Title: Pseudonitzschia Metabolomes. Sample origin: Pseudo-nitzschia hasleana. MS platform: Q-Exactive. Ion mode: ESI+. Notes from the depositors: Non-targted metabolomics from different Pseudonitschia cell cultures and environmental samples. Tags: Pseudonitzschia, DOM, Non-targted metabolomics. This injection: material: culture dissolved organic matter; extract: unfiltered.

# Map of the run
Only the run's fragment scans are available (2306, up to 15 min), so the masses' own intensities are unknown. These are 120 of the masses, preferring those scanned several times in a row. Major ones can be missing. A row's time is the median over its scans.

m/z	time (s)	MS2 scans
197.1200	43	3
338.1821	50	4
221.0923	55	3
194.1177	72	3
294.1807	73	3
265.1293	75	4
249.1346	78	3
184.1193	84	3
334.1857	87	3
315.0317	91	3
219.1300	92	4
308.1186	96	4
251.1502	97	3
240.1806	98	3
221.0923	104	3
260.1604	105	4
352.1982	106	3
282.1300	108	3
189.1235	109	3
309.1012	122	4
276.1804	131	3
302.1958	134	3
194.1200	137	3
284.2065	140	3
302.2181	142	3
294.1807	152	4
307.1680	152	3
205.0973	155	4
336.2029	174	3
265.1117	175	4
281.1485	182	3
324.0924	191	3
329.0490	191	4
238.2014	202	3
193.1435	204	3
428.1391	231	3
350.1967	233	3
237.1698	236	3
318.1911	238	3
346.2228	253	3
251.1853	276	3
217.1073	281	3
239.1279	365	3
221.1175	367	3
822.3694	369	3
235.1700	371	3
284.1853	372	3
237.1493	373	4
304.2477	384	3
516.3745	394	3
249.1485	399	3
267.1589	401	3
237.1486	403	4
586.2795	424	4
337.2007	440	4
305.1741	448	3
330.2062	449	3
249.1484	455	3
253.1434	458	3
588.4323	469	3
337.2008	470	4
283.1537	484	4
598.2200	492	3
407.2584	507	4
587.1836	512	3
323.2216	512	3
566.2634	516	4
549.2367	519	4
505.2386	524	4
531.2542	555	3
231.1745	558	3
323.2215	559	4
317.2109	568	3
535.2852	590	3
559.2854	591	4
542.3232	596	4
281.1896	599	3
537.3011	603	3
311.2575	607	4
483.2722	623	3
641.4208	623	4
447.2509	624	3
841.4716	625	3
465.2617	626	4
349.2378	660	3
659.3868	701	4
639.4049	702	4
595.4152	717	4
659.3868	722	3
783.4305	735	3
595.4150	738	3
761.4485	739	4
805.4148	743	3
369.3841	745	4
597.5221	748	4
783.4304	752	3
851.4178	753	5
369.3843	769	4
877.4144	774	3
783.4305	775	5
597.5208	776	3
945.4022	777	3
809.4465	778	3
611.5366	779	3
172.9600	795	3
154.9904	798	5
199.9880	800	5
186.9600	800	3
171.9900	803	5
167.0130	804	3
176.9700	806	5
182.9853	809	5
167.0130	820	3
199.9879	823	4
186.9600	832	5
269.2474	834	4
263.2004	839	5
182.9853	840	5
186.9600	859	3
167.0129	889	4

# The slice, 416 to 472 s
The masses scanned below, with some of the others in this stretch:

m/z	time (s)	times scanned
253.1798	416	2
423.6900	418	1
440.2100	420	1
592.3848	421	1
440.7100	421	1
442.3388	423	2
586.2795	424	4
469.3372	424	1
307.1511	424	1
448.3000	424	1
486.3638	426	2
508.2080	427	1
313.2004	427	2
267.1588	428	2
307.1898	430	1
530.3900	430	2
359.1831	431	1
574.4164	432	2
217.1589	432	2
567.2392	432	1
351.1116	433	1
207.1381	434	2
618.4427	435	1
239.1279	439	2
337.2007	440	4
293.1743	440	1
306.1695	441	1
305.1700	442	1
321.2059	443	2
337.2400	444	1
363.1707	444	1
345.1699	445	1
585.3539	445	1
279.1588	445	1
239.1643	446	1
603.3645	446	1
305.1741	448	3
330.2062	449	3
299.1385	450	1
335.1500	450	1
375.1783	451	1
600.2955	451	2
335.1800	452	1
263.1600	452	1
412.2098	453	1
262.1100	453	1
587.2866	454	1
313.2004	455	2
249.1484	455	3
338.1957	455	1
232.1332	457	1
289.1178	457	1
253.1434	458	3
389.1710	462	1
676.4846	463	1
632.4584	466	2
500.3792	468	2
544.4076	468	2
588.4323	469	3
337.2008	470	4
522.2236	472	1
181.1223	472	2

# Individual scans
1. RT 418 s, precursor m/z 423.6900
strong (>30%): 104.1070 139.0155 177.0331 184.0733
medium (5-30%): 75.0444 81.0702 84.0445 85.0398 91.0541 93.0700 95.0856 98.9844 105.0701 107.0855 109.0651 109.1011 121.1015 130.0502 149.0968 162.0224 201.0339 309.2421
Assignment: Fragments with one fitting formula: 149.0968 C10H13O+, 130.0502 C5H8NO3+, 121.1015 C9H13+, 109.1011 C8H13+, 109.0651 C7H9O+, 107.0855 C8H11+, 105.0701 C8H9+, 104.1070 C5H14NO+, 95.0856 C7H11+, 93.0700 C7H9+, 91.0541 C7H7+, 85.0398 C3H5N2O+, 84.0445 C4H6NO+, 81.0702 C6H9+, 75.0444 C3H7O2+. No formula scored well. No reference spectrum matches.

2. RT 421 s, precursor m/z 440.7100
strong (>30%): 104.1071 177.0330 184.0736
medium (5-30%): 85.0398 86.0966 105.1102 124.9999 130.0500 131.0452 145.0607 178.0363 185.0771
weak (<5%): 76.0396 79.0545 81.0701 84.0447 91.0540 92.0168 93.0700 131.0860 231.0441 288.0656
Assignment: Fragments with one fitting formula: 145.0607 C5H9N2O3+, 130.0500 C5H8NO3+, 104.1071 C5H14NO+, 86.0966 C5H12N+, 85.0398 C3H5N2O+. No formula scored well. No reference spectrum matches.

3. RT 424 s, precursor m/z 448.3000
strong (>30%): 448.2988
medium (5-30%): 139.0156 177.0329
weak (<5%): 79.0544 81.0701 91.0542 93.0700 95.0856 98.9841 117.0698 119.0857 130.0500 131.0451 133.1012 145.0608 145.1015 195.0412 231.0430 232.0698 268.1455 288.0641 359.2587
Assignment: Fragments with one fitting formula: 145.1015 C11H13+, 145.0608 C5H9N2O3+, 133.1012 C10H13+, 130.0500 C5H8NO3+, 119.0857 C9H11+, 117.0698 C9H9+, 95.0856 C7H11+, 93.0700 C7H9+, 91.0542 C7H7+, 81.0701 C6H9+, 79.0544 C6H7+. No formula scored well. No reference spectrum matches.

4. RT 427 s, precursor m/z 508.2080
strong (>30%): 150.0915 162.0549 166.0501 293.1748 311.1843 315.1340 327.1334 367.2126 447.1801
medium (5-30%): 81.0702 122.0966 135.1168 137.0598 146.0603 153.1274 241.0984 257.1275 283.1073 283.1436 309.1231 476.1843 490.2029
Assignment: Ion C27H30N3O7+, likely [M+H]+ of C27H29N3O7; structure open. (p = 0.77).
Fragment ions:
- 327.1334: C18H19N2O4+
- 315.1340: C17H19N2O4+
- 309.1231: C18H17N2O3+
- 293.1748: C17H25O4+
- 283.1436: C17H19N2O2+
- 283.1073: C16H15N2O3+
- 241.0984: C14H13N2O2+
- 166.0501: C8H8NO3+
- 162.0549: C9H8NO2+
- 153.1274: C10H17O+
- 150.0915: C9H12NO+
- 146.0603: C9H8NO+
- 137.0598: C8H9O2+
- 135.1168: C10H15+
- 122.0966: C8H12N+
- 81.0702: C6H9+

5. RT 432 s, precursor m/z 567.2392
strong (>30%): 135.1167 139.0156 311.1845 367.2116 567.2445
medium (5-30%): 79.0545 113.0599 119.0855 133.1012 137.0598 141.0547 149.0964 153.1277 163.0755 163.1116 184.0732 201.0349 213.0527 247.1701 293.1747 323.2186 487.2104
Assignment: Fragments with one fitting formula: 153.1277 C10H17O+, 149.0964 C10H13O+, 141.0547 C7H9O3+, 135.1167 C10H15+, 133.1012 C10H13+, 119.0855 C9H11+, 113.0599 C6H9O2+, 79.0545 C6H7+. Candidate ion formulas, none certain: C27H44KO8S+ 0.09. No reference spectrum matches.

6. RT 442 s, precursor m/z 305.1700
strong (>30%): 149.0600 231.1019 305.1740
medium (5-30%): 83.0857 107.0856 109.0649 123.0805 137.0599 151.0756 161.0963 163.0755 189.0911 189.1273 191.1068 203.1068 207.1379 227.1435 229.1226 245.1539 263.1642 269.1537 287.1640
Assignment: Fragments with one fitting formula: 123.0805 C8H11O+, 109.0649 C7H9O+, 107.0856 C8H11+, 83.0857 C6H11+. No formula scored well. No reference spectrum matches.

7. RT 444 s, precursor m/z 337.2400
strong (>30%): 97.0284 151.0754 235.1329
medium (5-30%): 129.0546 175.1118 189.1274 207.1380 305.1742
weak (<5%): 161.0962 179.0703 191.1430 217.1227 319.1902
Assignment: Best ion formula, uncertain: C20H33O4+. (p = 0.79).
Fragment ions:
- 235.1329: C14H19O3+
- 207.1380: C13H19O2+
- 191.1430: C13H19O+
- 189.1274: C13H17O+
- 175.1118: C12H15O+
- 151.0754: C9H11O2+
- 129.0546: C6H9O3+
- 97.0284: C5H5O2+

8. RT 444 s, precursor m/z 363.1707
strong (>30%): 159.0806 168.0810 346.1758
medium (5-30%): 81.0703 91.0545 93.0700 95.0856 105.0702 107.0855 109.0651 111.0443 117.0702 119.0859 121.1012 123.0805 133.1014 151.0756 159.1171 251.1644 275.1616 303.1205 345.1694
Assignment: Fragments with one fitting formula: 159.1171 C12H15+, 133.1014 C10H13+, 123.0805 C8H11O+, 121.1012 C9H13+, 119.0859 C9H11+, 117.0702 C9H9+, 111.0443 C6H7O2+, 109.0651 C7H9O+, 107.0855 C8H11+, 105.0702 C8H9+, 95.0856 C7H11+, 93.0700 C7H9+, 91.0545 C7H7+, 81.0703 C6H9+. No formula scored well. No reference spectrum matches.

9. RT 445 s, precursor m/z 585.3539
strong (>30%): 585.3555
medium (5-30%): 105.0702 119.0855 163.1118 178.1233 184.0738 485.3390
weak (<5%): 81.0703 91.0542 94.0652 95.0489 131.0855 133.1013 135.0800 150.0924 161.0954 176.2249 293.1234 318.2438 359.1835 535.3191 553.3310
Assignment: Fragments with one fitting formula: 163.1118 C11H15O+, 133.1013 C10H13+, 131.0855 C10H11+, 119.0855 C9H11+, 105.0702 C8H9+, 94.0652 C6H8N+, 91.0542 C7H7+, 81.0703 C6H9+. No formula scored well. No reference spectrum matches.

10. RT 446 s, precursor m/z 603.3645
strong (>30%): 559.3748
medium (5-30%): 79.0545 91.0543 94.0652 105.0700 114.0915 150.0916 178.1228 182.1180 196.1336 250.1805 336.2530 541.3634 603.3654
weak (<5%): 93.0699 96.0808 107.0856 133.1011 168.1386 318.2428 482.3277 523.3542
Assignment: Best ion formula, uncertain: C33H51N2O8+. Another ion of the same compound would help confirm this. (p = 0.69).
Fragment ions:
- 603.3654: C33H51N2O8+ (precursor)
- 559.3748: C32H51N2O6+ loss of CO2
- 541.3634: C32H49N2O5+ loss of CH2O3
- 336.2530: C20H34NO3+
- 250.1805: C15H24NO2+
- 196.1336: C11H18NO2+
- 182.1180: C10H16NO2+
- 178.1228: C11H16NO+
- 150.0916: C9H12NO+
- 133.1011: C10H13+
- 114.0915: C6H12NO+
- 105.0700: C8H9+
- 96.0808: C6H10N+
- 94.0652: C6H8N+
- 93.0699: C7H9+
- 91.0543: C7H7+
- 79.0545: C6H7+

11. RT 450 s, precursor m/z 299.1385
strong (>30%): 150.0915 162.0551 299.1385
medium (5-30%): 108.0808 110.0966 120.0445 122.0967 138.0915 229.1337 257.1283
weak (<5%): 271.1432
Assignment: Best ion formula, uncertain: C17H19N2O3+. A better scan would help confirm this. (p = 0.90).
Fragment ions:
- 299.1385: C17H19N2O3+ (precursor)
- 257.1283: C15H17N2O2+ loss of C2H2O
- 229.1337: C14H17N2O+ loss of C3H2O2
- 162.0551: C9H8NO2+
- 150.0915: C9H12NO+
- 138.0915: C8H12NO+
- 122.0967: C8H12N+
- 120.0445: C7H6NO+
- 110.0966: C7H12N+
- 108.0808: C7H10N+

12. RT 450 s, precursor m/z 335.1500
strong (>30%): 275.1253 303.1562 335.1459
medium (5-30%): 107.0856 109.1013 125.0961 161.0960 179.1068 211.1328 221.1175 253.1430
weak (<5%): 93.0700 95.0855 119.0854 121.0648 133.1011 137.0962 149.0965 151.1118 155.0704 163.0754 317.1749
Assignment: Fragments with one fitting formula: 155.0704 C8H11O3+, 151.1118 C10H15O+, 149.0965 C10H13O+, 137.0962 C9H13O+, 133.1011 C10H13+, 125.0961 C8H13O+, 121.0648 C8H9O+, 119.0854 C9H11+, 109.1013 C8H13+, 107.0856 C8H11+, 95.0855 C7H11+, 93.0700 C7H9+. No formula scored well. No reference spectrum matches.

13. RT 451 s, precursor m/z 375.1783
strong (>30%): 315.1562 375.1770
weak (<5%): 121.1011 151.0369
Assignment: Ion C19H28NaO6+, likely [M+Na]+ of C19H28O6; structure open. (p = 0.79).
Fragment ions:
- 375.1770: C19H28NaO6+ (precursor)
- 315.1562: C17H24NaO4+ loss of C2H4O2
- 151.0369: C6H8NaO3+

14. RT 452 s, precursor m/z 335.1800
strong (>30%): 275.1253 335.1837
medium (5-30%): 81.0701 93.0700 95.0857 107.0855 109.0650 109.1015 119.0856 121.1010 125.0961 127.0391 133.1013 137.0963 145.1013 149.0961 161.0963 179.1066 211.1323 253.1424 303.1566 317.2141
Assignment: Best ion formula, uncertain: C17H28NaO5+. (p = 0.70).
Fragment ions:
- 335.1837: C17H28NaO5+ (precursor)
- 303.1566: C16H24NaO4+ loss of CH4O
- 275.1253: C14H20NaO4+ loss of C3H8O
- 253.1424: C12H22NaO4+ loss of C5H6O
- 211.1323: C12H19O3+
- 179.1066: C11H15O2+
- 161.0963: C11H13O+
- 149.0961: C10H13O+
- 145.1013: C11H13+
- 137.0963: C9H13O+
- 133.1013: C10H13+
- 127.0391: C6H7O3+
- 125.0961: C8H13O+
- 121.1010: C9H13+
- 119.0856: C9H11+
- 109.1015: C8H13+
- 109.0650: C7H9O+
- 107.0855: C8H11+
- 95.0857: C7H11+
- 93.0700: C7H9+
- 81.0701: C6H9+

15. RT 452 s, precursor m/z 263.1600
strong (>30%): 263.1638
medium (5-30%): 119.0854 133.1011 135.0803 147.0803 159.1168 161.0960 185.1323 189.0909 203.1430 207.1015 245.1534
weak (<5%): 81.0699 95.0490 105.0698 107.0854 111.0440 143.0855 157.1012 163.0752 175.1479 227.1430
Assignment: Fragments with one fitting formula: 111.0440 C6H7O2+, 107.0854 C8H11+, 95.0490 C6H7O+, 81.0699 C6H9+. No formula scored well. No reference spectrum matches.

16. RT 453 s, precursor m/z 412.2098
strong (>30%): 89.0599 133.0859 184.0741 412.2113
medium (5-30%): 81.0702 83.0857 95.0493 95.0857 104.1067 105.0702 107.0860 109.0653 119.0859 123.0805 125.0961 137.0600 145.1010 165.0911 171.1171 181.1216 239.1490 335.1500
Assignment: Fragments with one fitting formula: 171.1171 C13H15+, 145.1010 C11H13+, 133.0859 C6H13O3+, 125.0961 C8H13O+, 123.0805 C8H11O+, 119.0859 C9H11+, 109.0653 C7H9O+, 107.0860 C8H11+, 105.0702 C8H9+, 104.1067 C5H14NO+, 95.0857 C7H11+, 95.0493 C6H7O+, 89.0599 C4H9O2+, 83.0857 C6H11+, 81.0702 C6H9+. Candidate ion formulas, none certain: C17H35NO8P+ 0.12. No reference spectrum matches.

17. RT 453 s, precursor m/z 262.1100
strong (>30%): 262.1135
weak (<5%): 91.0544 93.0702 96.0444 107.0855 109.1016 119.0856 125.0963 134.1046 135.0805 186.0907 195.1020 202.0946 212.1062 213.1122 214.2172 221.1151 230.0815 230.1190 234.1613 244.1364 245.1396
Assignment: Fragments with one fitting formula: 125.0963 C8H13O+, 119.0856 C9H11+, 109.1016 C8H13+, 107.0855 C8H11+, 96.0444 C5H6NO+, 93.0702 C7H9+, 91.0544 C7H7+. No formula scored well. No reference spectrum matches.

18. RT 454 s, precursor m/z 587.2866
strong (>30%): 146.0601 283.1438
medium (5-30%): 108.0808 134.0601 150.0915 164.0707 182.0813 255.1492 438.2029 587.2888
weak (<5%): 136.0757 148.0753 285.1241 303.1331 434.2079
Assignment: Ion C33H39N4O6+, likely [M+H]+ of C33H38N4O6; structure open. (p = 0.87). Class: Tetrapyrroles and derivatives.
Fragment ions:
- 587.2888: C33H39N4O6+ (precursor)
- 438.2029: C24H28N3O5+
- 283.1438: C17H19N2O2+
- 255.1492: C16H19N2O+
- 182.0813: C9H12NO3+
- 164.0707: C9H10NO2+
- 150.0915: C9H12NO+
- 146.0601: C9H8NO+
- 136.0757: C8H10NO+
- 134.0601: C8H8NO+
- 108.0808: C7H10N+
Possible structures for C33H38N4O6 [M+H]+ (probability):
- C=CC1=C(C)C(Cc2[nH]c(C3CC(=O)c4c3[nH]c(Cc3[nH]c(C=O)c(C)c3CCO)c4C)c(CCC(=O)O)c2C)NC1=O: 0.12
- other: 0.88

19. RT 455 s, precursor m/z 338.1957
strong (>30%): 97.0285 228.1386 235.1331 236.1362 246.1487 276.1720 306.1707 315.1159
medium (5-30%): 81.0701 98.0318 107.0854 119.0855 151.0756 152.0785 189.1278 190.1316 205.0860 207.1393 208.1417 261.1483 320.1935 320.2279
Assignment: Precursor loses CH4O to 306.1707. Fragments with one fitting formula: 119.0855 C9H11+, 107.0854 C8H11+, 97.0285 C5H5O2+, 81.0701 C6H9+. No formula scored well. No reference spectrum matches.

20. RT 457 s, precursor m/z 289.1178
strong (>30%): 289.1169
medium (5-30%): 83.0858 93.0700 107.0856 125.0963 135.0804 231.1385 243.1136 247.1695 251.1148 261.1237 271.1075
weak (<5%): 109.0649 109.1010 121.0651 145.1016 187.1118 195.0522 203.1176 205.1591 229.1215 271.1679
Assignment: Ion C15H17N2O4+, likely [M+H]+ of C15H16N2O4; structure open. (p = 0.78).
Fragment ions:
- 289.1169: C15H17N2O4+ (precursor)
- 271.1075: C15H15N2O3+ loss of H2O
- 261.1237: C14H17N2O3+ loss of CO
- 243.1136: C14H15N2O2+ loss of CH2O2
- 203.1176: C12H15N2O+ loss of C3H2O3
- 195.0522: C9H9NO4+•
- 187.1118: C13H15O+
- 145.1016: C11H13+
- 135.0804: C9H11O+
- 125.0963: C8H13O+
- 121.0651: C8H9O+
- 109.1010: C8H13+
- 109.0649: C7H9O+
- 107.0856: C8H11+
- 93.0700: C7H9+
- 83.0858: C6H11+
Possible structures for C15H16N2O4 [M+H]+ (probability):
- Apaziquone, Cn1c(C=CCO)c(CO)c2c1C(=O)C=C(N1CC1)C2=O: 0.47
- C=C1C2=C(C(=O)C(C)=C(OC)C2=O)N2CC3C(N3C)C12O: 0.06
- other: 0.47

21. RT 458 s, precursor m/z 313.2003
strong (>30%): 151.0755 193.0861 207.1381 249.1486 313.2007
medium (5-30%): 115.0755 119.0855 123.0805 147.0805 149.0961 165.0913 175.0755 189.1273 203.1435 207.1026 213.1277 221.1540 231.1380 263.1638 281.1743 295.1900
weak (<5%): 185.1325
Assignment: Ion C17H29O5+, likely [M+H]+ of C17H28O5; structure open. (p = 0.83).
Fragment ions:
- 313.2007: C17H29O5+ (precursor)
- 295.1900: C17H27O4+ loss of H2O
- 281.1743: C16H25O4+ loss of CH4O
- 263.1638: C16H23O3+
- 249.1486: C15H21O3+
- 231.1380: C15H19O2+
- 221.1540: C14H21O2+ loss of C3H8O3
- 213.1277: C15H17O+
- 207.1381: C13H19O2+
- 203.1435: C14H19O+
- 185.1325: C14H17+
- 165.0913: C10H13O2+
- 151.0755: C9H11O2+
- 149.0961: C10H13O+
- 147.0805: C10H11O+
- 123.0805: C8H11O+
- 119.0855: C9H11+
- 115.0755: C6H11O2+
Possible structures for C17H28O5 [M+H]+ (probability):
- Arteether, CCOC1OC2OC3(C)CCC4C(C)CCC(C1C)C24OO3: 0.11
- methyl 9-(2-methoxy-3,4-dimethyl-5-oxofuran-2-yl)nonanoate, COC(=O)CCCCCCCCC1(OC)OC(=O)C(C)=C1C: 0.10
- other: 0.79

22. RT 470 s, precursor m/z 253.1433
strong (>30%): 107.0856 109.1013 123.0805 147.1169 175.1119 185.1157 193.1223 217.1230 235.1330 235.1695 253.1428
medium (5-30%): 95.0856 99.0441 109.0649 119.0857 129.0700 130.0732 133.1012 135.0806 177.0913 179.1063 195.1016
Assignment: Ion C14H21O4+, likely [M+H]+ of C14H20O4; structure open. (p = 0.81).
Fragment ions:
- 253.1428: C14H21O4+ (precursor)
- 235.1330: C14H19O3+ loss of H2O
- 217.1230: C14H17O2+ loss of 2 H2O
- 195.1016: C11H15O3+ loss of C3H6O
- 193.1223: C12H17O2+ loss of C2H4O2
- 179.1063: C11H15O2+ loss of C3H6O2
- 177.0913: C11H13O2+ loss of C3H8O2
- 175.1119: C12H15O+ loss of C2H6O3
- 147.1169: C11H15+
- 135.0806: C9H11O+
- 133.1012: C10H13+
- 129.0700: C10H9+
- 123.0805: C8H11O+
- 119.0857: C9H11+
- 109.1013: C8H13+
- 109.0649: C7H9O+
- 107.0856: C8H11+
- 99.0441: C5H7O2+
- 95.0856: C7H11+

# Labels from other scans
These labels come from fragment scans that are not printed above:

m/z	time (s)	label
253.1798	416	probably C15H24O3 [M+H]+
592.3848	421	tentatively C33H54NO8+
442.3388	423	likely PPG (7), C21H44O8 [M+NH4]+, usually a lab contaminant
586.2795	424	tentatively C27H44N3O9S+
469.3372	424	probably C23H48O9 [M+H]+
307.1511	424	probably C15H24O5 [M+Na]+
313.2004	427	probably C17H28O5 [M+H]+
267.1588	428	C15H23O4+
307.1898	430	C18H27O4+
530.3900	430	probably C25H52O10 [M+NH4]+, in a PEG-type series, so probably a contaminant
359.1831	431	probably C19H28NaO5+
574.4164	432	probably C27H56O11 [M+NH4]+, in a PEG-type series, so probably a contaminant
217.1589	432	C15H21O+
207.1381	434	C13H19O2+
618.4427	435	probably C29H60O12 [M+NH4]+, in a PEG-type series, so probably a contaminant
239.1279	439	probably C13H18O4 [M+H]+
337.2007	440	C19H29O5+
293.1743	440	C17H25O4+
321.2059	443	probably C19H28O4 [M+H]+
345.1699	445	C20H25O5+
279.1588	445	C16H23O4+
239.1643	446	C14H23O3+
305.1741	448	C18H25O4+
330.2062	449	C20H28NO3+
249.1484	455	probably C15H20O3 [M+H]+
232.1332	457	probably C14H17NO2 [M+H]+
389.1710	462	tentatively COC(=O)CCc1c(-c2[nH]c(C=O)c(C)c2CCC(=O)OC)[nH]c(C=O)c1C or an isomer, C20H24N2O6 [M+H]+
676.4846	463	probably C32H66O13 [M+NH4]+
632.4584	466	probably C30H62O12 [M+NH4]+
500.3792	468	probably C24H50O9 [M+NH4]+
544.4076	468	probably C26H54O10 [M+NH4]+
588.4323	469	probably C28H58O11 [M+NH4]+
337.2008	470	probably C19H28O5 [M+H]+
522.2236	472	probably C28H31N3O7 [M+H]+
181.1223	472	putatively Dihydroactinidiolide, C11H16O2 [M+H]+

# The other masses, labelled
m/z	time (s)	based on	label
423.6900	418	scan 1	unknown
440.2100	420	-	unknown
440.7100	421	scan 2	unknown
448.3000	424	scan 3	unknown
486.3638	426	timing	probably [M+NH4]+ of the molecule that gives 469.3372 (C23H48O9)
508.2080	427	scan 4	probably C27H29N3O7 [M+H]+
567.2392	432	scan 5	unknown
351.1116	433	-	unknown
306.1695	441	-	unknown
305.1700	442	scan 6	unknown
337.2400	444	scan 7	tentatively C20H33O4+
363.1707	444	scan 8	unknown
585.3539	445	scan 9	unknown
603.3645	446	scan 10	tentatively C33H51N2O8+
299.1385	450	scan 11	tentatively C17H19N2O3+
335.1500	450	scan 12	unknown
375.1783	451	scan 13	probably C19H28O6 [M+Na]+
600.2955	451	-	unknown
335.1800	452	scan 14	tentatively C17H28NaO5+
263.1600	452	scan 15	unknown
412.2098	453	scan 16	unknown
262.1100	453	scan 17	unknown
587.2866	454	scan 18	probably C33H38N4O6 [M+H]+
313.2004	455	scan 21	probably C17H28O5 [M+H]+
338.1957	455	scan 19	unknown
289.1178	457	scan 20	probably C15H16N2O4 [M+H]+
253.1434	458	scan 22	probably C14H20O4 [M+H]+

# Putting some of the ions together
- At 424 s, 2 masses probably come from one molecule, C23H48O9: 469.3372 [M+H]+ and 486.3638 [M+NH4]+.